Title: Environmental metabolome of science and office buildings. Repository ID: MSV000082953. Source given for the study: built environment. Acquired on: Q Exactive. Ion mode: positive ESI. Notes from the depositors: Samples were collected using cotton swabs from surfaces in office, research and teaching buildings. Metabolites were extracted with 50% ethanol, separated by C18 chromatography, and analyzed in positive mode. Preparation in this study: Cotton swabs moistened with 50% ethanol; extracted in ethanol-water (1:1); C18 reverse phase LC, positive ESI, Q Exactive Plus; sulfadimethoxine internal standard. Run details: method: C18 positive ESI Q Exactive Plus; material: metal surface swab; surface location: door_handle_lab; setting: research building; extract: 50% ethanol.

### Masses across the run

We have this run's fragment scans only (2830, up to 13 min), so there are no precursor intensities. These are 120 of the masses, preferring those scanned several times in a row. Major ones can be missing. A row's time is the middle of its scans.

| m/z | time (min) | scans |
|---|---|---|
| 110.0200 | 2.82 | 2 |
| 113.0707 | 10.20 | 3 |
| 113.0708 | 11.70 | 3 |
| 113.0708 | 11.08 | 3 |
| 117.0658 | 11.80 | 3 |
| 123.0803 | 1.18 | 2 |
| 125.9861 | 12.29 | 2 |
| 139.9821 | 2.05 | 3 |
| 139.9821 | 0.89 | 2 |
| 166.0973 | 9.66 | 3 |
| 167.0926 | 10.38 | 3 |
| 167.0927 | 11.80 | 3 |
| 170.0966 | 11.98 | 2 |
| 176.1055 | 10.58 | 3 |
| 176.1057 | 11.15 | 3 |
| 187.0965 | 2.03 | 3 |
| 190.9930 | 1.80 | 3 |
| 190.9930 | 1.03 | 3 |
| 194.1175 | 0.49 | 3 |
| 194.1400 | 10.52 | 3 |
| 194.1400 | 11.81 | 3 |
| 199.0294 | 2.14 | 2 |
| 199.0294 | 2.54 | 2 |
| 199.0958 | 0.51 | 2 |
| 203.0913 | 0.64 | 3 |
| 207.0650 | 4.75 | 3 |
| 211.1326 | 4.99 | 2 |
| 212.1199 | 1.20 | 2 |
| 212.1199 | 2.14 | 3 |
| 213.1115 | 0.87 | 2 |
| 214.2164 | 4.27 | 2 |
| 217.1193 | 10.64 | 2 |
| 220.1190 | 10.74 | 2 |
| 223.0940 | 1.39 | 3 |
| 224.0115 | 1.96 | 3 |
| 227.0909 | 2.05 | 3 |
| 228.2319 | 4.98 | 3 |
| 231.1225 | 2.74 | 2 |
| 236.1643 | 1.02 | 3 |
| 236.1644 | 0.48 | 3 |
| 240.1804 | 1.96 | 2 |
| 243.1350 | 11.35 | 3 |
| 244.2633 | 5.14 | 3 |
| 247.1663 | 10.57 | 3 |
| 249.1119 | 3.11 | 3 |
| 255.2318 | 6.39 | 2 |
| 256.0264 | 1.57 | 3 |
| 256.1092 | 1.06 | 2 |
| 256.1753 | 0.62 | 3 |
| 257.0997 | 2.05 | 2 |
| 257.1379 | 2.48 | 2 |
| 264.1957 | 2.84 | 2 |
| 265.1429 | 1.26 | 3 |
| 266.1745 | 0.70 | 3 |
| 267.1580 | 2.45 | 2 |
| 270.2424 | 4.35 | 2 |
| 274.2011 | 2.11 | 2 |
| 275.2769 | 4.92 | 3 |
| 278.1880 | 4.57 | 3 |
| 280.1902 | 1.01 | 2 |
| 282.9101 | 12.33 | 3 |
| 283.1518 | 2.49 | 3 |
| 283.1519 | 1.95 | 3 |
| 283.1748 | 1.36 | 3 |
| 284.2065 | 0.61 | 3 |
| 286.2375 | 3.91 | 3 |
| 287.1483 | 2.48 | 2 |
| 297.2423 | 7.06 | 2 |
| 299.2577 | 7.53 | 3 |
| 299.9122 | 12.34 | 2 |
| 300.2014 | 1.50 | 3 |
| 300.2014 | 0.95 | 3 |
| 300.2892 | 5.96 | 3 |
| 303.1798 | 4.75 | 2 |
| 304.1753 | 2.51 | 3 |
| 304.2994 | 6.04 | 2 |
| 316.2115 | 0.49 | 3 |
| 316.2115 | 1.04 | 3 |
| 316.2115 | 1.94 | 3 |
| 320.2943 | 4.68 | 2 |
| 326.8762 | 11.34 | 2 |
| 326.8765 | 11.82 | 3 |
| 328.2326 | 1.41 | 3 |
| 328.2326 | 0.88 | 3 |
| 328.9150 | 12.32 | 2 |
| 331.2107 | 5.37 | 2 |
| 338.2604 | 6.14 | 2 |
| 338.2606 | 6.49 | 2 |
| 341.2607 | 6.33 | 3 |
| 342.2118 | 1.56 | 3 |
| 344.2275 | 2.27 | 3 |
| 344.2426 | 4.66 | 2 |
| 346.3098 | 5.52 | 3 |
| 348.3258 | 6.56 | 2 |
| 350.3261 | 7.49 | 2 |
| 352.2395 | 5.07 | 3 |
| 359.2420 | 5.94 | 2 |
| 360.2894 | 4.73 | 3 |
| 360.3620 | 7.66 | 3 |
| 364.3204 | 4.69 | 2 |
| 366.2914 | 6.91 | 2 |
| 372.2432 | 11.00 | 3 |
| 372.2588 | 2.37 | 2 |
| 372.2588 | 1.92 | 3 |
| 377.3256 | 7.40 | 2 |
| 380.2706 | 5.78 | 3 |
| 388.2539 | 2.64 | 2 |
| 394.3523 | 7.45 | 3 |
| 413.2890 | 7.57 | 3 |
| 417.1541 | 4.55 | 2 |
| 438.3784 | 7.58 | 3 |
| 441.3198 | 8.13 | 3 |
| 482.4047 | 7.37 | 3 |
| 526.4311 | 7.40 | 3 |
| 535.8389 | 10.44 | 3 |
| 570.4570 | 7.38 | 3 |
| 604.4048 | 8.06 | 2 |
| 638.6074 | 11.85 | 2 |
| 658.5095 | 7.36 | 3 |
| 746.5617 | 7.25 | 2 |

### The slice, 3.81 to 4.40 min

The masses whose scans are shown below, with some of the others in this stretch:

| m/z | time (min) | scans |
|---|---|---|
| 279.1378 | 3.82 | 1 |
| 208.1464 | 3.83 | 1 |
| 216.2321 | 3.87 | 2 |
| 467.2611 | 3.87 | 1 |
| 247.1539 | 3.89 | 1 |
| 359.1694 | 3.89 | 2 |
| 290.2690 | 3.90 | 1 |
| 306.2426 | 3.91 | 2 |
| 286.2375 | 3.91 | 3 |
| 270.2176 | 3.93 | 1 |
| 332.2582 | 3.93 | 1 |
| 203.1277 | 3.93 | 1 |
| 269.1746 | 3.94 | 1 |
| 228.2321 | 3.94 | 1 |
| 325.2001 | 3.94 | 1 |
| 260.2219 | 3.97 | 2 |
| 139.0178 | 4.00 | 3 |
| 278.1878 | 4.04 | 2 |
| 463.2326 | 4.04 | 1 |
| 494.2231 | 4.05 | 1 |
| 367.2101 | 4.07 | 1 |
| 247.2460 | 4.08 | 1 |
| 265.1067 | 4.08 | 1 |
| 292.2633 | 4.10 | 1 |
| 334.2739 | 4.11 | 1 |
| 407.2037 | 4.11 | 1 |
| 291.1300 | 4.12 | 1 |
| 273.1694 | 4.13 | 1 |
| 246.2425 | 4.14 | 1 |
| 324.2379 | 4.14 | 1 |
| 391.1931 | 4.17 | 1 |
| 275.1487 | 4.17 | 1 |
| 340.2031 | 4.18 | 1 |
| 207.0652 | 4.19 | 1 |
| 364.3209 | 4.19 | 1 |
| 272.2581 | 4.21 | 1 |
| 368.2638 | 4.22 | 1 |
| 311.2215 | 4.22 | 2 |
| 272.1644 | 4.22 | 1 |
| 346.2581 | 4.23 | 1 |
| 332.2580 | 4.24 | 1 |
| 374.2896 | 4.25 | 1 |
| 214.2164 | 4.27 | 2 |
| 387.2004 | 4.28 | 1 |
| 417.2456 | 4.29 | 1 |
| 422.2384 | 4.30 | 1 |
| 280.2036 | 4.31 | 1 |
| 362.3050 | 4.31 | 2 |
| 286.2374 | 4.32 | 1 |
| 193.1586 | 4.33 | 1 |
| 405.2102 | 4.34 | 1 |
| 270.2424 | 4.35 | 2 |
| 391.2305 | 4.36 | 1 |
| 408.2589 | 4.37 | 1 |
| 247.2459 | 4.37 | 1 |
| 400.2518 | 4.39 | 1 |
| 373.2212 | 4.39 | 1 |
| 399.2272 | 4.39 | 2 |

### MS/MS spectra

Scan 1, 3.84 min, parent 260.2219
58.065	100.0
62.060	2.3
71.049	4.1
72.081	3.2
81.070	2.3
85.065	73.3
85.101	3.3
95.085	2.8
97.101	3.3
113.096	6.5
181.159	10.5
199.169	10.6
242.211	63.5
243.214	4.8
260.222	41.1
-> Composition C14H30NO3+; not identified further. Estimated probability 0.90.
Assigned peaks: 58.065: C3H8N+; 71.049: C4H7O+; 85.065: C5H9O+; 113.096: C7H13O+; 181.159: C12H21O+; 199.169: C12H23O2+; 242.211: C14H28NO2+; 260.222: precursor

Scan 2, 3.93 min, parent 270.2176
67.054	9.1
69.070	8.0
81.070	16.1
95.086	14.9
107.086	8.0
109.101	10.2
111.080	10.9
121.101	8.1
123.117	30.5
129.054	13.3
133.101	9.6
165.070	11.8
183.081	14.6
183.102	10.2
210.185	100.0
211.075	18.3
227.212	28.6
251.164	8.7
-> C14H28N3O2+; most likely C14H27N3O2 as [M+H]+. No structure assigned. This scan alone may not settle the call. Estimated probability 0.84.
Assigned peaks: 67.054: C5H7+; 69.070: C5H9+; 81.070: C6H9+; 95.086: C7H11+; 107.086: C8H11+; 109.101: C8H13+; 111.080: C7H11O+; 121.101: C9H13+; 123.117: C9H15+; 133.101: C10H13+; 210.185: C13H24NO+; 227.212: C13H27N2O+

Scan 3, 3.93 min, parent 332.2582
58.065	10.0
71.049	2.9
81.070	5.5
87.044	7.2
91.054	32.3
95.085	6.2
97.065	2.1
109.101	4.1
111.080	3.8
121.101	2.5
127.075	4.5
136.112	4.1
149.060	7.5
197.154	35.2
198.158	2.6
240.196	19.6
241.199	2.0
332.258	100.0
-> Ion formula probably C21H34NO2+. Estimated probability 0.76.
Assigned peaks: 58.065: C3H8N+; 71.049: C4H7O+; 81.070: C6H9+; 87.044: C4H7O2+; 91.054: C7H7+; 95.085: C7H11+; 97.065: C6H9O+; 109.101: C8H13+; 111.080: C7H11O+; 121.101: C9H13+; 127.075: C7H11O2+; 136.112: C9H14N+; 149.060: C9H9O2+; 197.154: C12H21O2+; 240.196: C14H26NO2+; 332.258: precursor

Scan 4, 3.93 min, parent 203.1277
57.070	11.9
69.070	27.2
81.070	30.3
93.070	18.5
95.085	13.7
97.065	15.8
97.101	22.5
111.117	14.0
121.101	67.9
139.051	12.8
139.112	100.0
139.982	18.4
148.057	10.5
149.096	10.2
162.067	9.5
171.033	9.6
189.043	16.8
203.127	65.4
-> C10H18O4, [M+H]+: Sebacic acid or an isomer (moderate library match). O=C(O)CCCCCCCCC(=O)O In shorthand, FA 10:1;O2.
Assigned peaks: 69.070: C5H9+; 81.070: C6H9+; 93.070: C7H9+; 95.085: C7H11+; 97.065: C6H9O+; 97.101: C7H13+; 111.117: C8H15+; 121.101: C9H13+; 139.112: C9H15O+; 149.096: C10H13O+; 203.127: precursor

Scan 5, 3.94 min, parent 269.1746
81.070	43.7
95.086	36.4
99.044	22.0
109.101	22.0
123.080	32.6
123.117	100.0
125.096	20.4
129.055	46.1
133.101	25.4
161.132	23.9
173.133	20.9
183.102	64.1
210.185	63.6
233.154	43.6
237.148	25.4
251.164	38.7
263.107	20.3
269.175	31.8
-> Composition C15H25O4+; not identified further. Estimated probability 0.97.
Assigned peaks: 81.070: C6H9+; 95.086: C7H11+; 99.044: C5H7O2+; 109.101: C8H13+; 123.080: C8H11O+; 123.117: C9H15+; 125.096: C8H13O+; 129.055: C6H9O3+; 133.101: C10H13+; 161.132: C12H17+; 173.133: C13H17+; 183.102: C10H15O3+; 233.154: C15H21O2+; 237.148: C14H21O3+; 251.164: C15H23O3+; 269.175: precursor

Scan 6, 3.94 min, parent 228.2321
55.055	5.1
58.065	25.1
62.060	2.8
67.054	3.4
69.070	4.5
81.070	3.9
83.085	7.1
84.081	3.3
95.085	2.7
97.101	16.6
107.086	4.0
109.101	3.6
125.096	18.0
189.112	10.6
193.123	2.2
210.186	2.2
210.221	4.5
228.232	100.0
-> Composition C14H30NO+; not identified further. Estimated probability 0.94.
Assigned peaks: 55.055: C4H7+; 58.065: C3H8N+; 62.060: C2H8NO+; 67.054: C5H7+; 69.070: C5H9+; 81.070: C6H9+; 83.085: C6H11+; 84.081: C5H10N+; 95.085: C7H11+; 97.101: C7H13+; 107.086: C8H11+; 109.101: C8H13+; 125.096: C8H13O+; 210.221: C14H28N+; 228.232: precursor

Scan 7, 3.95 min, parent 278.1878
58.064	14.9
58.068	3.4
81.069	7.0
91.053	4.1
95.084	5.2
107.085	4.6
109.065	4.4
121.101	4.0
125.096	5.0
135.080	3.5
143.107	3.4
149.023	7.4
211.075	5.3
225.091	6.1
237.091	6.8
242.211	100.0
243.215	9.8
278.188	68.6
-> Mass differences fit HCl to 242.211. By mass alone: 125.096 C8H13O+.

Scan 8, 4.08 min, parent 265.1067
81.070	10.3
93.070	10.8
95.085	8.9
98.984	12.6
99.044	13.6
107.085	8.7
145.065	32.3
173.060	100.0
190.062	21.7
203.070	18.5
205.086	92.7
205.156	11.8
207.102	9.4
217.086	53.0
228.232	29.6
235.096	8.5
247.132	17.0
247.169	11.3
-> Composition C14H17O5+; not identified further. This scan alone may not settle the call. Estimated probability 0.95.
Assigned peaks: 81.070: C6H9+; 93.070: C7H9+; 95.085: C7H11+; 99.044: C5H7O2+; 107.085: C8H11+; 145.065: C10H9O+; 173.060: C11H9O2+; 190.062: C11H10O3+•; 203.070: C12H11O3+; 205.086: C12H13O3+; 207.102: C12H15O3+; 217.086: C13H13O3+; 235.096: C13H15O4+

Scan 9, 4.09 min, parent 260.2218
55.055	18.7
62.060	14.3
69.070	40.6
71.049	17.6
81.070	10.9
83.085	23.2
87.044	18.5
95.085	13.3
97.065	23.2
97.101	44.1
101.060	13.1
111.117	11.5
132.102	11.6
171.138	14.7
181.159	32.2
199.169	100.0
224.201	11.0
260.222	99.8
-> Ion formula probably C14H30NO3+. This scan alone may not settle the call. Estimated probability 0.82.
Assigned peaks: 55.055: C4H7+; 62.060: C2H8NO+; 69.070: C5H9+; 71.049: C4H7O+; 81.070: C6H9+; 83.085: C6H11+; 87.044: C4H7O2+; 95.085: C7H11+; 97.065: C6H9O+; 97.101: C7H13+; 101.060: C5H9O2+; 111.117: C8H15+; 132.102: C6H14NO2+; 171.138: C10H19O2+; 181.159: C12H21O+; 199.169: C12H23O2+; 224.201: C14H26NO+; 260.222: precursor

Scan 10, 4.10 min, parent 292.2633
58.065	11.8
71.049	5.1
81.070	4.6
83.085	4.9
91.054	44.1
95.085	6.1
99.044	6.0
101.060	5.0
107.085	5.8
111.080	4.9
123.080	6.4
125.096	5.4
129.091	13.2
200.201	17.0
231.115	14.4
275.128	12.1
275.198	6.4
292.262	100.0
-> Ion formula probably C19H34NO+. Estimated probability 0.83.
Ranked candidates for C19H33NO [M+H]+: CC12CC(O)C3C(CCC4CCCCC43C)C1CCC2N 0.24; CC1(CC2CC3=C(CC2(C)C)C(C)(C)CCC3)NCCO1 0.06; none of these 0.70
Assigned peaks: 58.065: C3H8N+; 71.049: C4H7O+; 81.070: C6H9+; 83.085: C6H11+; 91.054: C7H7+; 95.085: C7H11+; 107.085: C8H11+; 111.080: C7H11O+; 123.080: C8H11O+; 125.096: C8H13O+; 200.201: C12H26NO+; 292.262: precursor

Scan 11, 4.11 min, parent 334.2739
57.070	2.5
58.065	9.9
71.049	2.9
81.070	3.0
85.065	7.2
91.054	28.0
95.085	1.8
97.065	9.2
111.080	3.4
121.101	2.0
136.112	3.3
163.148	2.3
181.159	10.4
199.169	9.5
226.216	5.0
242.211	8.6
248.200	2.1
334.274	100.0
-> Composition C21H36NO2+; not identified further. Estimated probability 0.99.
Assigned peaks: 57.070: C4H9+; 58.065: C3H8N+; 71.049: C4H7O+; 81.070: C6H9+; 85.065: C5H9O+; 91.054: C7H7+; 95.085: C7H11+; 97.065: C6H9O+; 111.080: C7H11O+; 121.101: C9H13+; 136.112: C9H14N+; 163.148: C12H19+; 181.159: C12H21O+; 199.169: C12H23O2+; 226.216: C14H28NO+; 242.211: C14H28NO2+; 248.200: C16H26NO+; 334.274: precursor

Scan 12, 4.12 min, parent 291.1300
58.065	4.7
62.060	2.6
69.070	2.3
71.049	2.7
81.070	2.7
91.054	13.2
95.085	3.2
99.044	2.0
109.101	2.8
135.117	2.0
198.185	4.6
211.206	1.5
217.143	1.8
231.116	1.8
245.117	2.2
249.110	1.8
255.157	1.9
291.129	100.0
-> By mass alone: 135.117 C10H15+, 109.101 C8H13+, 99.044 C5H7O2+, 95.085 C7H11+, 91.054 C7H7+, 81.070 C6H9+, 71.049 C4H7O+, 69.070 C5H9+, 62.060 C2H8NO+, 58.065 C3H8N+. Commonly read as 91.054 (benzyl or tropylium), though other structures fit.

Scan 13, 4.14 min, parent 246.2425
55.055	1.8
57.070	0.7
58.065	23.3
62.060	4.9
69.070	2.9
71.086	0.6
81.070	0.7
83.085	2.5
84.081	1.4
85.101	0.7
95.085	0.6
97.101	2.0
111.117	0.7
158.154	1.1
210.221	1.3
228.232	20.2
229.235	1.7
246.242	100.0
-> C14H32NO2+; most likely C14H31NO2 as [M+H]+. No structure assigned. Estimated probability 0.76.
Ranked candidates for C14H31NO2 [M+H]+: 2-hydroxy-N,N-dimethyldodecan-1-amine oxide, CCCCCCCCCCC(O)C[N+](C)(C)[O-] 0.21; none of these 0.79
Assigned peaks: 55.055: C4H7+; 58.065: C3H8N+; 62.060: C2H8NO+; 69.070: C5H9+; 83.085: C6H11+; 84.081: C5H10N+; 97.101: C7H13+; 158.154: C9H20NO+; 210.221: C14H28N+; 228.232: C14H30NO+; 246.242: precursor

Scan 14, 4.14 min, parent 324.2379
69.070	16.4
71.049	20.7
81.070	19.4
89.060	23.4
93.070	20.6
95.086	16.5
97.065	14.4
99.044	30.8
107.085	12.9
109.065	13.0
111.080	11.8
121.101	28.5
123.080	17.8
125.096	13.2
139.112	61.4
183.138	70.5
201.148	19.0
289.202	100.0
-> C15H34NO6+; most likely C15H30O6 as [M+NH4]+. No structure assigned. Estimated probability 0.92.
Ranked candidates for C15H30O6 [M+NH4]+: O=C(CCCCCCCCO)OCCOCCOCCO (in silico) 0.07; O=C(O)CCCCCCCCOCCOCCOCCO (in silico) 0.03; none of these 0.90
Assigned peaks: 69.070: C5H9+; 71.049: C4H7O+; 81.070: C6H9+; 89.060: C4H9O2+; 93.070: C7H9+; 95.086: C7H11+; 97.065: C6H9O+; 99.044: C5H7O2+; 107.085: C8H11+; 109.065: C7H9O+; 111.080: C7H11O+; 121.101: C9H13+; 123.080: C8H11O+; 125.096: C8H13O+; 139.112: C9H15O+

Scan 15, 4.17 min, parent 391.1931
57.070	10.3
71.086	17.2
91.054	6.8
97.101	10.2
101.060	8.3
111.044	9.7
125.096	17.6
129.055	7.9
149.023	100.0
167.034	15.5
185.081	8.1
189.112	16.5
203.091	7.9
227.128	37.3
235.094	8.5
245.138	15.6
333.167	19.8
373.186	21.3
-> By mass alone: 129.055 C6H9O3+, 125.096 C8H13O+, 111.044 C6H7O2+, 101.060 C5H9O2+, 97.101 C7H13+, 91.054 C7H7+, 71.086 C5H11+, 57.070 C4H9+.

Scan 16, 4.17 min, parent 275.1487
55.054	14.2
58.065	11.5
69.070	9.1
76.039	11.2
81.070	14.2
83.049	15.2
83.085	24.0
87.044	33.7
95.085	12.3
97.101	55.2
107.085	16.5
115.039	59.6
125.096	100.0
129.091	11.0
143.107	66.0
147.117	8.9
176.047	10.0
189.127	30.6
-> C13H23O6+; most likely C13H22O6 as [M+H]+. No structure assigned. Estimated probability 0.82.
Assigned peaks: 55.054: C4H7+; 69.070: C5H9+; 81.070: C6H9+; 83.049: C5H7O+; 83.085: C6H11+; 87.044: C4H7O2+; 95.085: C7H11+; 97.101: C7H13+; 107.085: C8H11+; 115.039: C5H7O3+; 125.096: C8H13O+; 129.091: C7H13O2+; 143.107: C8H15O2+; 147.117: C11H15+

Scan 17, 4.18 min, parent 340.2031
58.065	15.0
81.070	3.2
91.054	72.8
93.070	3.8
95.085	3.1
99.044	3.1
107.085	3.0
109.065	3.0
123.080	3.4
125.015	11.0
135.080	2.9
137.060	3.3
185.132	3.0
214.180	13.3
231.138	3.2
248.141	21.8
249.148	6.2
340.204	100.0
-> Ranked ion formulas (unconfirmed): C18H31NO3P+ 0.25. By mass alone: 93.070 C7H9+, 91.054 C7H7+, 58.065 C3H8N+. Commonly read as 91.054 (benzyl or tropylium), though other structures fit.

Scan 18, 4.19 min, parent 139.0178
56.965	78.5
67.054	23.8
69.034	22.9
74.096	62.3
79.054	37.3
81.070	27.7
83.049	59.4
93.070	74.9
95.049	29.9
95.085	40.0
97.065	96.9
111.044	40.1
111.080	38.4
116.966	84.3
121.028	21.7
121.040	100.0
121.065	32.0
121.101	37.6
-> Unknown.

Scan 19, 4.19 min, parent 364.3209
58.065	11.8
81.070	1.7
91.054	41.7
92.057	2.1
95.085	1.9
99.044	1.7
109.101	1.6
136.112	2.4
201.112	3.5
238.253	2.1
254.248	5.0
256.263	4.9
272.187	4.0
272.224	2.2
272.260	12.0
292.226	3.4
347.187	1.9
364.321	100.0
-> Composition C23H42NO2+; not identified further. Estimated probability 1.00. Class: Benzene and substituted derivatives.
Assigned peaks: 58.065: C3H8N+; 81.070: C6H9+; 91.054: C7H7+; 95.085: C7H11+; 99.044: C5H7O2+; 136.112: C9H14N+; 238.253: C16H32N+; 254.248: C16H32NO+; 256.263: C16H34NO+; 292.226: C18H30NO2+; 364.321: precursor

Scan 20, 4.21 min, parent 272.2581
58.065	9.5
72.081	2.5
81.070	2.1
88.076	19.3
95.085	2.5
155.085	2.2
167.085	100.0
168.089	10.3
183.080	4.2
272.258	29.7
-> C16H34NO2+; most likely C16H33NO2 as [M+H]+. No structure assigned. Much of the strong signal is not assigned to this ion.

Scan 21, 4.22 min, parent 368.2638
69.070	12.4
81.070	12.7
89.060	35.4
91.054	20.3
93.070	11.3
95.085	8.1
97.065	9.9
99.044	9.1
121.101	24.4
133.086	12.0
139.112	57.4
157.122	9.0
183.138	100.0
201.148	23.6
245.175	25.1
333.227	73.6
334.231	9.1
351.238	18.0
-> C17H38NO7+; most likely C17H34O7 as [M+NH4]+. No structure assigned. Estimated probability 0.98.
Assigned peaks: 69.070: C5H9+; 81.070: C6H9+; 89.060: C4H9O2+; 91.054: C7H7+; 93.070: C7H9+; 95.085: C7H11+; 97.065: C6H9O+; 99.044: C5H7O2+; 121.101: C9H13+; 133.086: C6H13O3+; 139.112: C9H15O+; 157.122: C9H17O2+; 183.138: C11H19O2+; 201.148: C11H21O3+; 333.227: C17H33O6+; 351.238: C17H35O7+

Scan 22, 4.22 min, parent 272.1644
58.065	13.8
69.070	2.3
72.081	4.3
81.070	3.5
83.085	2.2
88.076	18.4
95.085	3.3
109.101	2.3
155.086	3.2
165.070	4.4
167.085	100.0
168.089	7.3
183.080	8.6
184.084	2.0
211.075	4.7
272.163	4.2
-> [M+H]+ of C17H21NO2. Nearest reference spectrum Diphenhydramine-N-oxide, c1ccc(C(OCC[N+](C)(C)[O-])c2ccccc2)cc1; the fit is partial, so an isomer is as likely.
Assigned peaks: 58.065: C3H8N+; 88.076: C4H10NO+; 155.086: C12H11+; 167.085: C13H11+; 272.163: precursor

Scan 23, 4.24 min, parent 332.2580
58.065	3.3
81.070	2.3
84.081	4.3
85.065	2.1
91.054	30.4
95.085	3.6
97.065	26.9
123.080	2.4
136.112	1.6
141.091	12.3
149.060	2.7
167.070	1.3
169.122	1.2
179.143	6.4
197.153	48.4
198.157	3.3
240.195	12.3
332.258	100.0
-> Composition C21H34NO2+; not identified further. Estimated probability 0.98.
Assigned peaks: 58.065: C3H8N+; 81.070: C6H9+; 84.081: C5H10N+; 85.065: C5H9O+; 91.054: C7H7+; 95.085: C7H11+; 97.065: C6H9O+; 123.080: C8H11O+; 141.091: C8H13O2+; 149.060: C9H9O2+; 179.143: C12H19O+; 197.153: C12H21O2+; 240.195: C14H26NO2+; 332.258: precursor

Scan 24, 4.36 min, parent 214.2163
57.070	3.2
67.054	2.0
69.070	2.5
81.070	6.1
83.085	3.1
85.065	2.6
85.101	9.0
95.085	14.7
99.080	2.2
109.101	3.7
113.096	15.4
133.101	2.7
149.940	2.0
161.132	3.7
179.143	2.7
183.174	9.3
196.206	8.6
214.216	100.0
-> Composition C13H28NO+; not identified further. Estimated probability 1.00.
Assigned peaks: 57.070: C4H9+; 67.054: C5H7+; 69.070: C5H9+; 81.070: C6H9+; 83.085: C6H11+; 85.065: C5H9O+; 85.101: C6H13+; 95.085: C7H11+; 99.080: C6H11O+; 109.101: C8H13+; 113.096: C7H13O+; 183.174: C12H23O+; 196.206: C13H26N+; 214.216: precursor

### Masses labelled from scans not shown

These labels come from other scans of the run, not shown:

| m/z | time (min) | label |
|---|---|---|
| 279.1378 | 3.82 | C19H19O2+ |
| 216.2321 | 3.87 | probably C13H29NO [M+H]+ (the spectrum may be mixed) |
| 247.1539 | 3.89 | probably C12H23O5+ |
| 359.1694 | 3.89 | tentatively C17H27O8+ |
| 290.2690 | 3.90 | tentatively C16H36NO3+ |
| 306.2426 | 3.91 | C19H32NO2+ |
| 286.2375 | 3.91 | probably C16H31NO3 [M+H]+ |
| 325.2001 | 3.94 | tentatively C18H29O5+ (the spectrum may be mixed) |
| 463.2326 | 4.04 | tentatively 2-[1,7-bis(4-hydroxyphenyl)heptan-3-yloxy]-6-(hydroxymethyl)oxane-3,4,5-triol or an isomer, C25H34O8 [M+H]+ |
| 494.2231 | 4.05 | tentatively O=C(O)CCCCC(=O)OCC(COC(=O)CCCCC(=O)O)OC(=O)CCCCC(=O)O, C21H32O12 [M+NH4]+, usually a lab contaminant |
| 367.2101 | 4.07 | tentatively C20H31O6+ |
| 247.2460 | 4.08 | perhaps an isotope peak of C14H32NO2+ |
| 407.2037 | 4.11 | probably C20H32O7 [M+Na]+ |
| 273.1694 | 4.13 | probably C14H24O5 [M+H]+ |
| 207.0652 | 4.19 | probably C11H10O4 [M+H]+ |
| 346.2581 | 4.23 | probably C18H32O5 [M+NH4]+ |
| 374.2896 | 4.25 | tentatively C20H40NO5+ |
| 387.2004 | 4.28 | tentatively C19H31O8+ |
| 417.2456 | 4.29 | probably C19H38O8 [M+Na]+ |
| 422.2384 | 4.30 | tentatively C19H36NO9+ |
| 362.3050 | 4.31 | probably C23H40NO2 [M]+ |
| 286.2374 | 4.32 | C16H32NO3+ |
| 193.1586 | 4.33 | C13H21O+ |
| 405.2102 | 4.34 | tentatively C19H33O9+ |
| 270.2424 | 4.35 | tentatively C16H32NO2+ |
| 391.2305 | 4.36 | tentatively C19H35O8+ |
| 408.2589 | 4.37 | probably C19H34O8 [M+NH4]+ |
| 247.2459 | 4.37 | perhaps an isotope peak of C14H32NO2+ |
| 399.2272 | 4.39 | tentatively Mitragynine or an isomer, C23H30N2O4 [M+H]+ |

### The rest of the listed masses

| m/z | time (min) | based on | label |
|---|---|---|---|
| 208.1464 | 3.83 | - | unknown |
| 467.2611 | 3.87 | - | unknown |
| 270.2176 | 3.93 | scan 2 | probably C14H27N3O2 [M+H]+ |
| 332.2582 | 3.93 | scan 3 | tentatively C21H34NO2+ |
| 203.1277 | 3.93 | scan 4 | tentatively Sebacic acid or an isomer, C10H18O4 [M+H]+ |
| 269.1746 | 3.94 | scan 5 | C15H25O4+ |
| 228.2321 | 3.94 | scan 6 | C14H30NO+ |
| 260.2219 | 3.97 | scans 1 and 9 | C14H30NO3+ |
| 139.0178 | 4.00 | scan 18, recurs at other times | unknown (perhaps background, or a peak's tail) |
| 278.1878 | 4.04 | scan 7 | unknown |
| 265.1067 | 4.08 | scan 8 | probably C14H17O5+ |
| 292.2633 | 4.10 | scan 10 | tentatively C19H34NO+ |
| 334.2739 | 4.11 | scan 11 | C21H36NO2+ |
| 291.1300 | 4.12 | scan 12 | unknown |
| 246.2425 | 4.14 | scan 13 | probably C14H31NO2 [M+H]+ |
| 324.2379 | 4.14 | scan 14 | probably C15H30O6 [M+NH4]+, in a PEG-type series, so probably a contaminant |
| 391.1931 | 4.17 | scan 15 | unknown |
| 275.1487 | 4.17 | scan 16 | probably C13H22O6 [M+H]+ |
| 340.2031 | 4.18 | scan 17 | unknown |
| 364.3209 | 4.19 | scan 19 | C23H42NO2+ |
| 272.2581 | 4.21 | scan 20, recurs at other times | probably C16H33NO2 [M+H]+ (the spectrum may be mixed) (perhaps background, or a peak's tail) |
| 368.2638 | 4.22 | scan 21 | probably C17H34O7 [M+NH4]+, in a PEG-type series, so probably a contaminant |
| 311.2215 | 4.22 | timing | probably [M+H-H2O]+ of the molecule that gives 346.2581 (C18H32O5) |
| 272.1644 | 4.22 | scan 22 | tentatively Diphenhydramine-N-oxide or an isomer, C17H21NO2 [M+H]+ |
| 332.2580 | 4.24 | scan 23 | C21H34NO2+ |
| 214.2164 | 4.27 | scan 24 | C13H28NO+ |
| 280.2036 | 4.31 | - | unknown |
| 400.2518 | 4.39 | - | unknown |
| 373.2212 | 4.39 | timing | probably [M+H-H2O]+ of the molecule that gives 408.2589 (C19H34O8) |

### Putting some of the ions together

- At 4.23 min, 2 masses probably come from one molecule, C18H32O5: 346.2581 [M+NH4]+ and 311.2215 [M+H-H2O]+.
- At 4.37 min, 2 masses probably come from one molecule, C19H34O8: 408.2589 [M+NH4]+ and 373.2212 [M+H-H2O]+.